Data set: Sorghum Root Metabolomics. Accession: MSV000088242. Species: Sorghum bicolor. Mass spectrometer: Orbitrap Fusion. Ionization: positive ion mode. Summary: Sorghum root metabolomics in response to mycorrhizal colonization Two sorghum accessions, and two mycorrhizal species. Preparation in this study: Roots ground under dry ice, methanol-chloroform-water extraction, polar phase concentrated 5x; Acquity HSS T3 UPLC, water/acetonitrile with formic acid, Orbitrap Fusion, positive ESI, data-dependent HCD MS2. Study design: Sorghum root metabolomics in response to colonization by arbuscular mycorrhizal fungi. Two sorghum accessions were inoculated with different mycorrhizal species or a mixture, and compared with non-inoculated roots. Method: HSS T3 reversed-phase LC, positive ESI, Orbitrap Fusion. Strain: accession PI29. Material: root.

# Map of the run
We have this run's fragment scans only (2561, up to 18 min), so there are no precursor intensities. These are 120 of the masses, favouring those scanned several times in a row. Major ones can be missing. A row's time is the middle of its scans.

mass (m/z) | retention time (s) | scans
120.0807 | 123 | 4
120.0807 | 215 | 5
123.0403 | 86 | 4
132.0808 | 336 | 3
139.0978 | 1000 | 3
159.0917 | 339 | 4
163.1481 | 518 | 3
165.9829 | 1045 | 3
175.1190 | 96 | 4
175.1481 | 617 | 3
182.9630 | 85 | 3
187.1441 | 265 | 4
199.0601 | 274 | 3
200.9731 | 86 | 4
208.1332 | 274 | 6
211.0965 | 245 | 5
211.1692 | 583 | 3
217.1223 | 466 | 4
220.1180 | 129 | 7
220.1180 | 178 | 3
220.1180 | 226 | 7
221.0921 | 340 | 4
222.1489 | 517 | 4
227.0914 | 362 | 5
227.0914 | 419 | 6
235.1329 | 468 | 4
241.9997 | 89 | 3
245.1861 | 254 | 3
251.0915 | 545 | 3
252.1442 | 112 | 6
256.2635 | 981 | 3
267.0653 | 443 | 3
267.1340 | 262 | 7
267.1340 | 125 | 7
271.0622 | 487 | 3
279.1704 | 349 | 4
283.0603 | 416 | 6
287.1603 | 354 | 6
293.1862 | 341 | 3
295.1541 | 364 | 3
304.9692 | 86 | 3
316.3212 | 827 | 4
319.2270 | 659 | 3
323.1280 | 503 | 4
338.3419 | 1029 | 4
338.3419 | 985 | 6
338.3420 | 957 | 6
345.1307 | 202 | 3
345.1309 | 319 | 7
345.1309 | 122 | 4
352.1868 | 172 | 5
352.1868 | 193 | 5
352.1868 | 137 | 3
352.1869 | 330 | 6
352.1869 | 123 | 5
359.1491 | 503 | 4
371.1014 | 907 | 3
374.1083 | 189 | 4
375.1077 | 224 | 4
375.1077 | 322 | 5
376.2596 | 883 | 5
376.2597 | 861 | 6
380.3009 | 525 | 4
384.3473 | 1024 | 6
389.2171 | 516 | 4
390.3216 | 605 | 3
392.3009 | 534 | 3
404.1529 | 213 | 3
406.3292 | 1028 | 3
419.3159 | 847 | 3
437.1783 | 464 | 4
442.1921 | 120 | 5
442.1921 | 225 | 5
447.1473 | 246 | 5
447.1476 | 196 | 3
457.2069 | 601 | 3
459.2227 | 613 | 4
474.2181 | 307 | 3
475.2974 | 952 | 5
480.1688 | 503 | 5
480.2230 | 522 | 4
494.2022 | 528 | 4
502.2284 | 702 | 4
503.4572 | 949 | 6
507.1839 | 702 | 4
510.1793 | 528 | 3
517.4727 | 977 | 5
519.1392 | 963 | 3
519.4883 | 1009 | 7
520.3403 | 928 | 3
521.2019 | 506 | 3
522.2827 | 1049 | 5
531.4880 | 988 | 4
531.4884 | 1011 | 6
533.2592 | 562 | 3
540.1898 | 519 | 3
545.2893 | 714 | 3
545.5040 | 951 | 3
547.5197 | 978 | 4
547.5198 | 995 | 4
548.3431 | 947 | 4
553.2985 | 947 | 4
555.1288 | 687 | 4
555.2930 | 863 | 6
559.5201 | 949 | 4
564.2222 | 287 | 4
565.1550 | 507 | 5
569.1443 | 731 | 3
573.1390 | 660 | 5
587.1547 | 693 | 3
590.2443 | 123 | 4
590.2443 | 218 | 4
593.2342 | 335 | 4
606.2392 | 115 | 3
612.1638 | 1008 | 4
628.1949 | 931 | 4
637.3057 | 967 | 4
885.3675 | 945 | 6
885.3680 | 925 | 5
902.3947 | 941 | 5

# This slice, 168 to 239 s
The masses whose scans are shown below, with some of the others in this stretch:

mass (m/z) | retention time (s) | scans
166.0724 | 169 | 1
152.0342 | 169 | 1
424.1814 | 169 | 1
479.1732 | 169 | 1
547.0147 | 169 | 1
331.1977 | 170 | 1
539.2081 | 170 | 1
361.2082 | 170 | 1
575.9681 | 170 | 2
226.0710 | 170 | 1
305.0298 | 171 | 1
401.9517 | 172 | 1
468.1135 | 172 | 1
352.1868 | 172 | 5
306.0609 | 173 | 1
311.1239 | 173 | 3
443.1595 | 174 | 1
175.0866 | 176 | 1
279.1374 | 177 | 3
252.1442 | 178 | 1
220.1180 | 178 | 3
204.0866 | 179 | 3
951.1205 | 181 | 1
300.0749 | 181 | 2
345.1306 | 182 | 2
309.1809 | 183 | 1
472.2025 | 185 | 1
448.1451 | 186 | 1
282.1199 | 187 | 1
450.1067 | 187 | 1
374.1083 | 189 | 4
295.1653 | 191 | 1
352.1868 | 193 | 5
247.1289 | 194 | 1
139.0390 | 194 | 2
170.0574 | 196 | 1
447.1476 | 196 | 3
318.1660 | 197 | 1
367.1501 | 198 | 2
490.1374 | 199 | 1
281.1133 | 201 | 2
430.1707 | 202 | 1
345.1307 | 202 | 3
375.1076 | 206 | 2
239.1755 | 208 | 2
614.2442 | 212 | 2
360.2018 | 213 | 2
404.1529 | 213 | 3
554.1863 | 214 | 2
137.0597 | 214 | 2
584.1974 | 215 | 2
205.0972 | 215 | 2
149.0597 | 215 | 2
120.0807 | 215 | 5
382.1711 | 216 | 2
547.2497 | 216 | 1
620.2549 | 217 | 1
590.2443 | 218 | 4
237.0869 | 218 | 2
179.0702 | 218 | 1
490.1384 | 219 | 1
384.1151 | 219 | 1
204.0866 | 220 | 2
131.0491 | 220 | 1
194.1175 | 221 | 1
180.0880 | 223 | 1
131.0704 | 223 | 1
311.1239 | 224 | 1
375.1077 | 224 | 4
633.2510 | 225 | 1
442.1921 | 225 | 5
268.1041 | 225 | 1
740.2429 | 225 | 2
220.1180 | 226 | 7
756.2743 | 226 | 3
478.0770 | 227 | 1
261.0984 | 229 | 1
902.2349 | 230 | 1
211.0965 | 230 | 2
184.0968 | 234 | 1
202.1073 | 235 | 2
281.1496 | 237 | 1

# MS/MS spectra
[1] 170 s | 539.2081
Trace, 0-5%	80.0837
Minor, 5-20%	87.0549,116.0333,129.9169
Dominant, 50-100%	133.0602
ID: Candidate ion formulas, none certain: C21H35N2O14+ 0.61. The first would be C21H34N2O14 as [M+H]+. Under C21H35N2O14+: assigned ions: 133.0602 C4H9N2O3+, 116.0333 C4H6NO3+, 87.0549 C3H7N2O+. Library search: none.

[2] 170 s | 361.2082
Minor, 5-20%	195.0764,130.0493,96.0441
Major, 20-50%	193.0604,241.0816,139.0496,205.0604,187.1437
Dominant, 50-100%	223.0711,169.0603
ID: Likely formula C15H28N4O6 ([M+H]+, ion C15H29N4O6+). Estimated probability 0.84.
Fragment ions: 195.0764 C9H11N2O3+; 193.0604 C9H9N2O3+; 187.1437 C9H19N2O2+ loss of C6H10N2O4; 169.0603 C7H9N2O3+ loss of C8H20N2O3; 139.0496 C6H7N2O2+; 130.0493 C5H8NO3+; 96.0441 C5H6NO+

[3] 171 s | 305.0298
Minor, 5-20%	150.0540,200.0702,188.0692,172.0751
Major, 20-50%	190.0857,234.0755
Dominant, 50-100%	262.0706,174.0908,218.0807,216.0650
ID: Ion formula probably C9H14NaO8S+. This ion alone may not settle the call. Some main peaks are unassigned, so the spectrum may be mixed.

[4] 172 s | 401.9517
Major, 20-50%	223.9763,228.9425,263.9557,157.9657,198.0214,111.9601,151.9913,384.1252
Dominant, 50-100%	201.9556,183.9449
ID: Likely inorganic or metal-containing ion. Estimated probability 0.80.

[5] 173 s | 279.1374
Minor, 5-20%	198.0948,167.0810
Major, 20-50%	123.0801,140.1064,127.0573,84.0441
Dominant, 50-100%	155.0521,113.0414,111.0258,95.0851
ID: Ion formula probably C11H23N2O4S+. Estimated probability 0.51.
Fragment ions: 198.0948 C10H16NOS+; 167.0810 C8H11N2O2+; 155.0521 C8H11OS+; 140.1064 C8H14NO+ loss of C3H9NO3S; 127.0573 C7H11S+ loss of C4H12N2O4; 123.0801 C8H11O+; 113.0414 C6H9S+ loss of C5H14N2O4; 111.0258 C6H7S+; 95.0851 C7H11+ loss of C4H12N2O4S; 84.0441 C4H6NO+ loss of C7H17NO3S

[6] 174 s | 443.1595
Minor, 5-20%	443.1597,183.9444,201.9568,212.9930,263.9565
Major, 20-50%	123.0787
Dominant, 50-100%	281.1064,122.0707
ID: Ion formula probably C18H27N4O7S+. Estimated probability 0.67.
Chance of each structure for C18H26N4O7S [M+H]+: 0.17 Cc1ncc(Cn2c(C)c(CCOC3OC(CO)C(O)C(O)C3O)sc2=O)c(N)n1 (in silico); 0.83 not listed
Fragment ions: 443.1597 C18H27N4O7S+ (precursor); 281.1064 C12H17N4O2S+ loss of C6H10O5; 123.0787 C6H9N3+•; 122.0707 C6H8N3+

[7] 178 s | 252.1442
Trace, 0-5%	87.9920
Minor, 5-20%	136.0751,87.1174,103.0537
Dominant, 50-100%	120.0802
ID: Ion formula probably C10H22NO6+. Estimated probability 0.56.
Fragment ions: 136.0751 C8H10NO+; 120.0802 C8H10N+; 103.0537 C8H7+; 87.1174 C6H15+ loss of C4H7NO6

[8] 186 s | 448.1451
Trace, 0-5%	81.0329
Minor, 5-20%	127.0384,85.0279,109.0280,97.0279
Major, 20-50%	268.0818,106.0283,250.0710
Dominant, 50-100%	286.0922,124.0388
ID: Likely formula C18H25NO12 ([M+H]+, ion C18H26NO12+). Estimated probability 0.99.
Chance of each structure for C18H25NO12 [M+H]+: 0.16 O=C(OCC1OC(OC2(CO)OC(CO)C(O)C2O)C(O)C(O)C1O)c1cccnc1 (in silico); 0.05 O=C(OCC1OC(OC2OC(CO)C(O)C(O)C2O)C(O)C(O)C1O)c1cccnc1 (in silico); 0.79 not listed
Fragment ions: 250.0710 C12H12NO5+ loss of C6H14O7; 127.0384 C6H7O3+; 124.0388 C6H6NO2+; 109.0280 C6H5O2+; 106.0283 C6H4NO+; 97.0279 C5H5O2+; 85.0279 C4H5O2+

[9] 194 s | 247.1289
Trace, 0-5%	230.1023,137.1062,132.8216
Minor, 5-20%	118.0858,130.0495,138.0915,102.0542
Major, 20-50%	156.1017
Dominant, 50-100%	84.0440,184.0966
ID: [M+H]+ of C10H18N2O5; best candidate, uncertain: gamma-glutamylvaline, CC(C)C(NC(=O)CCC(N)C(=O)O)C(=O)O. Estimated probability 0.70. Class: Carboxylic acids and derivatives.
Chance of each structure for C10H18N2O5 [M+H]+: 0.70 gamma-glutamylvaline, CC(C)C(NC(=O)CCC(N)C(=O)O)C(=O)O; 0.08 2-amino-5-[[(1S)-1-carboxybutyl]amino]-5-oxopentanoic acid, CCCC(NC(=O)CCC(N)C(=O)O)C(=O)O; 0.22 not listed
Fragment ions: 184.0966 C9H14NO3+ loss of CH5NO2; 156.1017 C8H14NO2+ loss of C2H5NO3; 138.0915 C8H12NO+ loss of C2H7NO4; 130.0495 C5H8NO3+ loss of C5H11NO2; 118.0858 C5H12NO2+ loss of C5H7NO3; 102.0542 C4H8NO2+ loss of C6H11NO3; 84.0440 C4H6NO+ loss of C6H13NO4

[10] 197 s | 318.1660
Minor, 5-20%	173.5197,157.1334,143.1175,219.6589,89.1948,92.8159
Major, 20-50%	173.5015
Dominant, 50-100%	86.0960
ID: Likely formula C13H23N3O6 ([M+H]+, ion C13H24N3O6+). Estimated probability 0.85.
Chance of each structure for C13H23N3O6 [M+H]+: 0.37 Leu-Ala-Asp, CC(C)CC(N)C(=O)NC(C)C(=O)NC(CC(=O)O)C(=O)O; 0.09 Ile-Ala-Asp, CCC(C)C(N)C(=O)NC(C)C(=O)NC(CC(=O)O)C(=O)O; 0.09 Leu-Gly-Glu, CC(C)CC(N)C(=O)NCC(=O)NC(CCC(=O)O)C(=O)O; 0.05 Ala-Ile-Asp, CCC(C)C(NC(=O)C(C)N)C(=O)NC(CC(=O)O)C(=O)O; 0.40 not listed
Fragment ions: 157.1334 C8H17N2O+ loss of C5H7NO5; 143.1175 C7H15N2O+ loss of C6H9NO5; 86.0960 C5H12N+

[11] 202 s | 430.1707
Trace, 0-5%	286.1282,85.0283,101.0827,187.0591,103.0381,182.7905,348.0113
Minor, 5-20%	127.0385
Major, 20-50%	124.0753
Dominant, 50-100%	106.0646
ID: Ion formula probably C19H28NO10+. Estimated probability 0.89.
Fragment ions: 286.1282 C13H20NO6+ loss of C6H8O4; 127.0385 C6H7O3+; 124.0753 C7H10NO+; 106.0646 C7H8N+; 85.0283 C4H5O2+

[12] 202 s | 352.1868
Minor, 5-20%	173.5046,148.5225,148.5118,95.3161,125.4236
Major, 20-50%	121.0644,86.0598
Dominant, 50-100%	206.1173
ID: Likely formula C17H25N3O5 ([M+H]+, ion C17H26N3O5+). Estimated probability 0.98. Class: Carboxylic acids and derivatives.
Chance of each structure for C17H25N3O5 [M+H]+: 0.22 NC(CCC(=O)NCCCC(=O)NCCc1ccc(O)cc1)C(=O)O (in silico); 0.78 not listed
Fragment ions: 206.1173 C12H16NO2+ loss of C5H10N2O3; 121.0644 C8H9O+; 86.0598 C4H8NO+

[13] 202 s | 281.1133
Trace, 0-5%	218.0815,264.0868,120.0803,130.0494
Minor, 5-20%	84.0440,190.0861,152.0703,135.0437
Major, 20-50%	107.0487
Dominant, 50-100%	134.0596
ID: Likely formula C13H16N2O5 ([M+H]+, ion C13H17N2O5+). Estimated probability 0.98. Class: Carboxylic acids and derivatives.
Chance of each structure for C13H16N2O5 [M+H]+: 0.20 NC(CCC(=O)NCc1ccc(C(=O)O)cc1)C(=O)O; 0.13 NC(CCC(=O)NCC(=O)c1ccc(O)cc1)C(=O)O (in silico); 0.04 2-[[4-(aminomethyl)benzoyl]amino]pentanedioic acid, NCc1ccc(C(=O)NC(CCC(=O)O)C(=O)O)cc1; 0.63 not listed
Fragment ions: 190.0861 C11H12NO2+ loss of C2H5NO3; 152.0703 C8H10NO2+ loss of C5H7NO3; 135.0437 C8H7O2+ loss of C5H10N2O3; 134.0596 C8H8NO+ loss of C5H9NO4; 107.0487 C7H7O+ loss of C6H10N2O4; 84.0440 C4H6NO+ loss of C9H11NO4

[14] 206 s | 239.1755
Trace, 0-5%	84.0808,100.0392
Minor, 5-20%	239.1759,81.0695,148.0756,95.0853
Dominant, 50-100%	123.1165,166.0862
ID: Likely formula C13H22N2O2 ([M+H]+, ion C13H23N2O2+). Estimated probability 0.99.
Chance of each structure for C13H22N2O2 [M+H]+: 0.49 1-(2,2,6,6-tetramethylpiperidin-4-yl)pyrrolidine-2,5-dione, CC1(C)CC(N2C(=O)CCC2=O)CC(C)(C)N1; 0.12 1-(2,2,6,6-tetramethylpiperidin-4-yl)pyrrolidine-2,4-dione, CC1(C)CC(N2CC(=O)CC2=O)CC(C)(C)N1; 0.04 3-(2,2,6,6-tetramethylpiperidin-4-yl)pyrrolidine-2,5-dione, CC1(C)CC(C2CC(=O)NC2=O)CC(C)(C)N1; 0.35 not listed
Fragment ions: 239.1759 C13H23N2O2+ (precursor); 166.0862 C9H12NO2+ loss of C4H11N; 123.1165 C9H15+ loss of C4H8N2O2; 95.0853 C7H11+ loss of C6H12N2O2; 81.0695 C6H9+ loss of C7H14N2O2

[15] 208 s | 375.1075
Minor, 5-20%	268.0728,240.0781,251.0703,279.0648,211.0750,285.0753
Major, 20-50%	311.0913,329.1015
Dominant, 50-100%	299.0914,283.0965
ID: Likely formula C19H18O8 ([M+H]+, ion C19H19O8+). Estimated probability 0.86.
Chance of each structure for C19H18O8 [M+H]+: 0.16 COc1cc(C2Oc3c(OC)cc(C(=O)C(=O)O)cc3C2CO)ccc1O (in silico); 0.84 not listed
Fragment ions: 329.1015 C18H17O6+ loss of CH2O2; 311.0913 C18H15O5+ loss of CH2O2 + H2O; 299.0914 C17H15O5+ loss of C2H4O3; 285.0753 C16H13O5+ loss of C3H6O3; 283.0965 C17H15O4+ loss of C2H4O4; 279.0648 C17H11O4+; 268.0728 C16H12O4+•; 251.0703 C16H11O3+ loss of C3H8O5; 240.0781 C15H12O3+•; 211.0750 C14H11O2+ loss of C5H8O6

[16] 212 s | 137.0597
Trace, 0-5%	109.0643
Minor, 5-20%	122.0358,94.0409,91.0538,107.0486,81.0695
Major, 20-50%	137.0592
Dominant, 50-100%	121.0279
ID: Composition C8H9O2+; not identified further. Estimated probability 1.00.
Fragment ions: 137.0592 C8H9O2+ (precursor); 122.0358 C7H6O2+•; 121.0279 C7H5O2+ loss of CH4; 107.0486 C7H7O+ loss of CH2O; 94.0409 C6H6O+•; 91.0538 C7H7+ loss of CH2O2; 81.0695 C6H9+ loss of C2O2

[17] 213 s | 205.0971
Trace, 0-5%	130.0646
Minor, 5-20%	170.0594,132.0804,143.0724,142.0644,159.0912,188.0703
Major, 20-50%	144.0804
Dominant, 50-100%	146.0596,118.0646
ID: Tryptophan, C11H12N2O2, [M+H]+, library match (level 2). SMILES O=C(O)C(N)Cc1c[nH]c2ccccc12.
Fragment ions: 188.0703 C11H10NO2+ loss of NH3; 170.0594 C11H8NO+ loss of H2O + NH3; 159.0912 C10H11N2+ tryptophan immonium; 146.0596 C9H8NO+ loss of C2H5NO; 144.0804 C10H10N+ loss of CH3NO2; 143.0724 C10H9N+•; 142.0644 C10H8N+ loss of CH5NO2; 132.0804 C9H10N+ loss of C2H3NO2; 130.0646 C9H8N+ indolylmethyl (quinolinium); 118.0646 C8H8N+ loss of C3H5NO2

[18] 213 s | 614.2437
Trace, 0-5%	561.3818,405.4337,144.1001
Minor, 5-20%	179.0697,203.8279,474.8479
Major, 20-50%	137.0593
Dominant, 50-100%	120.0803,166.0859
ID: By mass alone: 166.0859 C9H12NO2+, 137.0593 C8H9O2+, 120.0803 C8H10N+. Candidate ion formulas, none certain: C28H40NO14+ 0.32; C41H32N3O3+ 0.13. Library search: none.

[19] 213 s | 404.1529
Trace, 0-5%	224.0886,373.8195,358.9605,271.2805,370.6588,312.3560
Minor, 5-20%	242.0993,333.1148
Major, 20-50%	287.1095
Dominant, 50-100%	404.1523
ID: Likely formula C15H27NO10 ([M+Na]+, ion C15H27NNaO10+). Estimated probability 0.93.
Chance of each structure for C15H27NO10 [M+Na]+: 0.19 CC(C)(COC1OC(CO)C(O)C(O)C1O)C(O)C(=O)NCCC(=O)O; 0.81 not listed
Fragment ions: 404.1523 C15H27NNaO10+ (precursor); 333.1148 C12H22NaO9+ loss of C3H5NO; 287.1095 C11H20NaO7+ loss of C4H7NO3; 242.0993 C9H17NNaO5+ loss of C6H10O5; 224.0886 C9H15NNaO4+ loss of C6H12O6

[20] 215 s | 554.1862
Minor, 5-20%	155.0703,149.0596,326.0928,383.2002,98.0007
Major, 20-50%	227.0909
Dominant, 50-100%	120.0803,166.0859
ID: Ion formula probably C25H32NO13+. Estimated probability 0.67. Class: Carboxylic acids and derivatives.
Fragment ions: 227.0909 C11H15O5+; 166.0859 C9H12NO2+; 155.0703 C8H11O3+; 149.0596 C9H9O2+; 120.0803 C8H10N+

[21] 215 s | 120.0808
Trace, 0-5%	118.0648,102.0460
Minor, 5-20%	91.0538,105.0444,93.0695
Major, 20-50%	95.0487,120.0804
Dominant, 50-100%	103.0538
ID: Composition C8H10N+; not identified further. Estimated probability 1.00.
Fragment ions: 120.0804 C8H10N+ (precursor); 103.0538 C8H7+ loss of NH3; 93.0695 C7H9+ loss of HCN; 91.0538 C7H7+ loss of CH3N

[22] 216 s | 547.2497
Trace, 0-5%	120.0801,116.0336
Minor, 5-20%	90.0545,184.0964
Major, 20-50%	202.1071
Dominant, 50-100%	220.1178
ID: Candidate ion formulas, none certain: C24H39N2O12+ 0.68. Under C24H39N2O12+: fragment formulas: 220.1178 C9H18NO5+, 202.1071 C9H16NO4+, 184.0964 C9H14NO3+, 120.0801 C8H10N+, 90.0545 C3H8NO2+. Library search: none.

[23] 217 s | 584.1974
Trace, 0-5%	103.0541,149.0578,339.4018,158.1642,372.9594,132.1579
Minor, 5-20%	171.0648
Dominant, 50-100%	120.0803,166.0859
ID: By mass alone: 171.0648 C8H11O4+, 166.0859 C9H12NO2+, 120.0803 C8H10N+. No formula scored well. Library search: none.

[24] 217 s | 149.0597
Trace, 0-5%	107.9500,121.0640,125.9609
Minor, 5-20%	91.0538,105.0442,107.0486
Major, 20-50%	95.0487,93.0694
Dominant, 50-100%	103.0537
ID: Composition C9H9O2+; not identified further. Estimated probability 1.00.
Fragment ions: 107.0486 C7H7O+ loss of C2H2O; 103.0537 C8H7+ loss of CH2O2; 95.0487 C6H7O+ loss of C3H2O; 93.0694 C7H9+ loss of C2O2; 91.0538 C7H7+ loss of C2H2O2

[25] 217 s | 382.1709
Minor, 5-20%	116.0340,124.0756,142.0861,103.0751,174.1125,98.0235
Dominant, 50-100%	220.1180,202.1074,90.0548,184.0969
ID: Elutes with scan 19, and the two masses fit one molecule, C15H27NO10, as [M+Na]+ there and [M+H]+ here. [M+H]+ of C15H27NO10; a weak lead is CC(C)(COC1OC(CO)C(O)C(O)C1O)C(O)C(=O)NCCC(=O)O or something close to it. Estimated probability 0.68.
Chance of each structure for C15H27NO10 [M+H]+: 0.20 CC(C)(COC1OC(CO)C(O)C(O)C1O)C(O)C(=O)NCCC(=O)O; 0.80 not listed
Fragment ions: 220.1180 C9H18NO5+ loss of C6H10O5; 202.1074 C9H16NO4+ loss of C6H12O6; 184.0969 C9H14NO3+ loss of C6H14O7; 174.1125 C8H16NO3+; 142.0861 C7H12NO2+; 124.0756 C7H10NO+; 116.0340 C4H6NO3+; 103.0751 C5H11O2+; 98.0235 C4H4NO2+; 90.0548 C3H8NO2+

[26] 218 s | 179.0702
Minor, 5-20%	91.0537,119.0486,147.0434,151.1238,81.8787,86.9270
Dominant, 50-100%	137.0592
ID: Composition C10H11O3+; not identified further. Possibly formed in the source. Estimated probability 1.00.
Fragment ions: 147.0434 C9H7O2+ loss of CH4O; 137.0592 C8H9O2+ loss of C2H2O; 119.0486 C8H7O+ loss of C2H4O2; 91.0537 C7H7+ loss of C3H4O3

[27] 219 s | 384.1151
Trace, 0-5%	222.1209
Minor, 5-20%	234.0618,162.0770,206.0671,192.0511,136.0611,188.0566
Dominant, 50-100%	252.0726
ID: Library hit: S-N6-succinyladenosine; C14H17N5O8; [M+H]+; O=C(O)CC(Nc1ncnc2c1ncn2C1OC(CO)C(O)C1O)C(=O)O.
Fragment ions: 252.0726 C9H10N5O4+ loss of C5H8O4; 234.0618 C9H8N5O3+ loss of C5H10O5; 206.0671 C8H8N5O2+ loss of C6H10O6; 192.0511 C7H6N5O2+ loss of C7H12O6; 188.0566 C8H6N5O+ loss of C6H12O7; 162.0770 C7H8N5+; 136.0611 C5H6N5+ protonated adenine

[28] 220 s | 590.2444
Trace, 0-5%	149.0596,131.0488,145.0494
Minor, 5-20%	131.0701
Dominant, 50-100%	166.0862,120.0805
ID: Composition C26H40NO14+; not identified further. Estimated probability 0.99. Class: Carboxylic acids and derivatives.
Fragment ions: 166.0862 C9H12NO2+; 149.0596 C9H9O2+; 131.0701 C6H11O3+; 120.0805 C8H10N+

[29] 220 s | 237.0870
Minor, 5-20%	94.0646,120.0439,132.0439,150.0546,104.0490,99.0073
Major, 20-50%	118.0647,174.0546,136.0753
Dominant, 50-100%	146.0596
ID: Level 2: Formylkynurenine | C11H12N2O4 | [M+H]+ | NC(CC(=O)c1ccccc1NC=O)C(=O)O. (Organic oxygen compounds / Organooxygen compounds).
Fragment ions: 174.0546 C10H8NO2+ loss of CH5NO2; 150.0546 C8H8NO2+ loss of C3H5NO2; 146.0596 C9H8NO+ loss of C2H5NO3; 136.0753 C8H10NO+ loss of C3H3NO3; 132.0439 C8H6NO+ loss of C3H7NO3; 120.0439 C7H6NO+ loss of C4H7NO3; 118.0647 C8H8N+ loss of C3H5NO4; 104.0490 C7H6N+ loss of C4H7NO4; 99.0073 C4H3O3+ loss of C7H10N2O; 94.0646 C6H8N+ loss of C5H5NO4

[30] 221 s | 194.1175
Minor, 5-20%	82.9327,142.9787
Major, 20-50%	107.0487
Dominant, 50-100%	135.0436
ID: Composition C11H16NO2+; not identified further. Estimated probability 0.99.
Fragment ions: 135.0436 C8H7O2+ loss of C3H9N; 107.0487 C7H7O+ loss of C4H9NO

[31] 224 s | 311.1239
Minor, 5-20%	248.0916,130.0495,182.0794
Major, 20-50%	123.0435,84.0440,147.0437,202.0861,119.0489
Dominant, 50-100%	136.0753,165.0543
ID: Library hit: Glutamyltyrosine; C14H18N2O6; [M+H]+; NC(CCC(=O)NC(Cc1ccc(O)cc1)C(=O)O)C(=O)O.
Fragment ions: 248.0916 C13H14NO4+ loss of CH5NO2; 202.0861 C12H12NO2+ loss of C2H7NO4; 165.0543 C9H9O3+ loss of C5H10N2O3; 147.0437 C9H7O2+ loss of C5H12N2O4; 136.0753 C8H10NO+ tyrosine immonium; 130.0495 C5H8NO3+ loss of C9H11NO3; 123.0435 C7H7O2+ loss of C7H12N2O4; 119.0489 C8H7O+ loss of C6H12N2O5; 84.0440 C4H6NO+

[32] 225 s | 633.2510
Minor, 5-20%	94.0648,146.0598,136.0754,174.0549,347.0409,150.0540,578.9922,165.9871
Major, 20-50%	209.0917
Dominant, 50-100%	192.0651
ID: By mass alone: 150.0540 C8H8NO2+, 136.0754 C8H10NO+, 94.0648 C6H8N+. No formula scored well. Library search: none.

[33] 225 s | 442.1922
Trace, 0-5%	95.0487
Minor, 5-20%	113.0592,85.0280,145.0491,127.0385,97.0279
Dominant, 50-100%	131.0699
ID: Likely formula C17H28O12 ([M+NH4]+, ion C17H32NO12+). Estimated probability 0.99.
Fragment ions: 145.0491 C6H9O4+; 131.0699 C6H11O3+; 127.0385 C6H7O3+; 113.0592 C6H9O2+; 97.0279 C5H5O2+; 85.0280 C4H5O2+

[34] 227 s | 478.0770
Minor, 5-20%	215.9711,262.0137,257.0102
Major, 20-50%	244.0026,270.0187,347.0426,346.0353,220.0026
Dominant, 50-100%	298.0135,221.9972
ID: Probably not a sample metabolite as such: iron adduct ion, FeC17H26O12+. Estimated probability 0.84.

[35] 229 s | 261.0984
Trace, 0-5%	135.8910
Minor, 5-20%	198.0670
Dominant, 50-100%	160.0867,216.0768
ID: Likely formula C12H12N4O3 ([M+H]+, ion C12H13N4O3+). Estimated probability 0.92.
Fragment ions: 216.0768 C11H10N3O2+ loss of CH3NO; 160.0867 C9H10N3+ loss of C3H3NO3

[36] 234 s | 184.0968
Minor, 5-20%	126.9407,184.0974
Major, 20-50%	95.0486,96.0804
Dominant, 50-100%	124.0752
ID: Composition C9H14NO3+; not identified further. Possibly formed in the source. Estimated probability 1.00.
Fragment ions: 184.0974 C9H14NO3+ (precursor); 124.0752 C7H10NO+ loss of C2H4O2; 96.0804 C6H10N+ loss of C3H4O3; 95.0486 C6H7O+ loss of C3H7NO2

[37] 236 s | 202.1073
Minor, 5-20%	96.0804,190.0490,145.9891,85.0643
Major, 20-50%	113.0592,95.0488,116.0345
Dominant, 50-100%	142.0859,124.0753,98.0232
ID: Composition C9H16NO4+; not identified further. Estimated probability 1.00.
Fragment ions: 142.0859 C7H12NO2+ loss of C2H4O2; 124.0753 C7H10NO+ loss of C2H6O3; 116.0345 C4H6NO3+ loss of C5H10O; 113.0592 C6H9O2+ loss of C3H7NO2; 98.0232 C4H4NO2+ loss of C5H12O2; 96.0804 C6H10N+ loss of C3H6O4; 95.0488 C6H7O+ loss of C3H9NO3; 85.0643 C5H9O+ loss of C4H7NO3

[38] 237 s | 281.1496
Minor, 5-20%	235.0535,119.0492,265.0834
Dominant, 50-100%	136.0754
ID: Likely formula C14H20N2O4 ([M+H]+, ion C14H21N2O4+). Estimated probability 0.81. Class: Carboxylic acids and derivatives.
Fragment ions: 136.0754 C8H10NO+ loss of C6H11NO3; 119.0492 C8H7O+ loss of C6H14N2O3

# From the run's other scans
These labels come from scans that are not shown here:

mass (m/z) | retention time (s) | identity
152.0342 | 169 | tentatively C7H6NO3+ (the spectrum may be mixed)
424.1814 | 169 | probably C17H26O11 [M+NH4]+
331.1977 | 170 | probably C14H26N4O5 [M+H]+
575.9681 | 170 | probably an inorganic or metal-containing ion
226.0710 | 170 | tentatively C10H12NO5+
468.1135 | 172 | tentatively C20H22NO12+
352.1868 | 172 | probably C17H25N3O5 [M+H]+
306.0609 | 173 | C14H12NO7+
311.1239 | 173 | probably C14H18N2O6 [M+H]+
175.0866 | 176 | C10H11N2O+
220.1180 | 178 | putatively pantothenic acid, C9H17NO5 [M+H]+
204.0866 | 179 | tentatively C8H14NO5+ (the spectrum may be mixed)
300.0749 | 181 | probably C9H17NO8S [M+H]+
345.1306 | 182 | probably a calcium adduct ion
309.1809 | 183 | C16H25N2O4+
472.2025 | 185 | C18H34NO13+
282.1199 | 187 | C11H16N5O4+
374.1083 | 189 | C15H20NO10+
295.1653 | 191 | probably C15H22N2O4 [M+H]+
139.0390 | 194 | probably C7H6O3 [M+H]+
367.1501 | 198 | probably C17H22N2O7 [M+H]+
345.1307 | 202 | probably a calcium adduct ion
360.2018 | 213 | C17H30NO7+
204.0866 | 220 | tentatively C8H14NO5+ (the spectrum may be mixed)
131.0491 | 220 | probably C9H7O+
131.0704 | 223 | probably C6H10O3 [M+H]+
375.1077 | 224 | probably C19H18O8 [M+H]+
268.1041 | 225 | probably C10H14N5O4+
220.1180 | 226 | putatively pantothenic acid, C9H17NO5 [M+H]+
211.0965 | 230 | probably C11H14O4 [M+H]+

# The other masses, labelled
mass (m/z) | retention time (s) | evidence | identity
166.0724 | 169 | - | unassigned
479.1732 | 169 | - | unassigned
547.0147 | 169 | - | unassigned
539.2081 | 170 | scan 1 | unassigned
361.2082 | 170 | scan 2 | probably C15H28N4O6 [M+H]+
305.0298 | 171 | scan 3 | tentatively C9H14NaO8S+ (the spectrum may be mixed)
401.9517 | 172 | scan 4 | probably an inorganic or metal-containing ion
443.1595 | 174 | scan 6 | tentatively C18H27N4O7S+
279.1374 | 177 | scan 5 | tentatively C11H23N2O4S+
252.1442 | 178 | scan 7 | tentatively C10H22NO6+
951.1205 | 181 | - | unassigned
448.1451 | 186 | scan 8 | probably C18H25NO12 [M+H]+
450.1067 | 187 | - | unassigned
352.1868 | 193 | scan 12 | probably C17H25N3O5 [M+H]+
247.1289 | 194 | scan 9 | tentatively gamma-glutamylvaline, C10H18N2O5 [M+H]+
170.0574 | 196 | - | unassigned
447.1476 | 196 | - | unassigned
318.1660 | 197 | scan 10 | probably C13H23N3O6 [M+H]+
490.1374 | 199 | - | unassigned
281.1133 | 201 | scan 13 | probably C13H16N2O5 [M+H]+
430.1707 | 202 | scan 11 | tentatively C19H28NO10+
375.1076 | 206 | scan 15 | probably C19H18O8 [M+H]+
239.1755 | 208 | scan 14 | probably C13H22N2O2 [M+H]+
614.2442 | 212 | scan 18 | unassigned
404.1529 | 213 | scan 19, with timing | probably [M+Na]+ of the molecule that gives 382.1711 (C15H27NO10)
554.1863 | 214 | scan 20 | tentatively C25H32NO13+
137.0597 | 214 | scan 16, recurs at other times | C8H9O2+ (perhaps background, or a peak's tail)
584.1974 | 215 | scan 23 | unassigned
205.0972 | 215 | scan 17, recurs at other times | putatively Tryptophan, C11H12N2O2 [M+H]+ (perhaps background, or a peak's tail)
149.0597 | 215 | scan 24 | C9H9O2+
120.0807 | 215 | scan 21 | C8H10N+
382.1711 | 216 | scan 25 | tentatively CC(C)(COC1OC(CO)C(O)C(O)C1O)C(O)C(=O)NCCC(=O)O or an isomer, C15H27NO10 [M+H]+
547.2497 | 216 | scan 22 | unassigned
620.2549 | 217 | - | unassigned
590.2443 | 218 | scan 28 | C26H40NO14+
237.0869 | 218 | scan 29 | putatively Formylkynurenine, C11H12N2O4 [M+H]+
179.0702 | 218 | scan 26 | C10H11O3+
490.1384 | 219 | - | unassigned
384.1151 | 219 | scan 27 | putatively S-N6-succinyladenosine, C14H17N5O8 [M+H]+
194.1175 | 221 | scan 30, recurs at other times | C11H16NO2+ (perhaps background, or a peak's tail)
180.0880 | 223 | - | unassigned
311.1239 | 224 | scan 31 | putatively Glutamyltyrosine, C14H18N2O6 [M+H]+
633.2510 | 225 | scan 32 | unassigned
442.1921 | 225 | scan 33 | probably C17H28O12 [M+NH4]+
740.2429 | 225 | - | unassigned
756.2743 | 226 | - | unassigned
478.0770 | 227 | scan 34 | probably an iron adduct ion
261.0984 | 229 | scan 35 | probably C12H12N4O3 [M+H]+
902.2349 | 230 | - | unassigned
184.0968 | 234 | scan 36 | C9H14NO3+
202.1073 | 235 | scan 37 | C9H16NO4+
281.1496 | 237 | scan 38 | probably C14H20N2O4 [M+H]+

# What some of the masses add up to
- At 216 s, 2 masses probably come from one molecule, tentatively CC(C)(COC1OC(CO)C(O)C(O)C1O)C(O)C(=O)NCCC(=O)O or an isomer (C15H27NO10): 382.1711 [M+H]+ and 404.1529 [M+Na]+.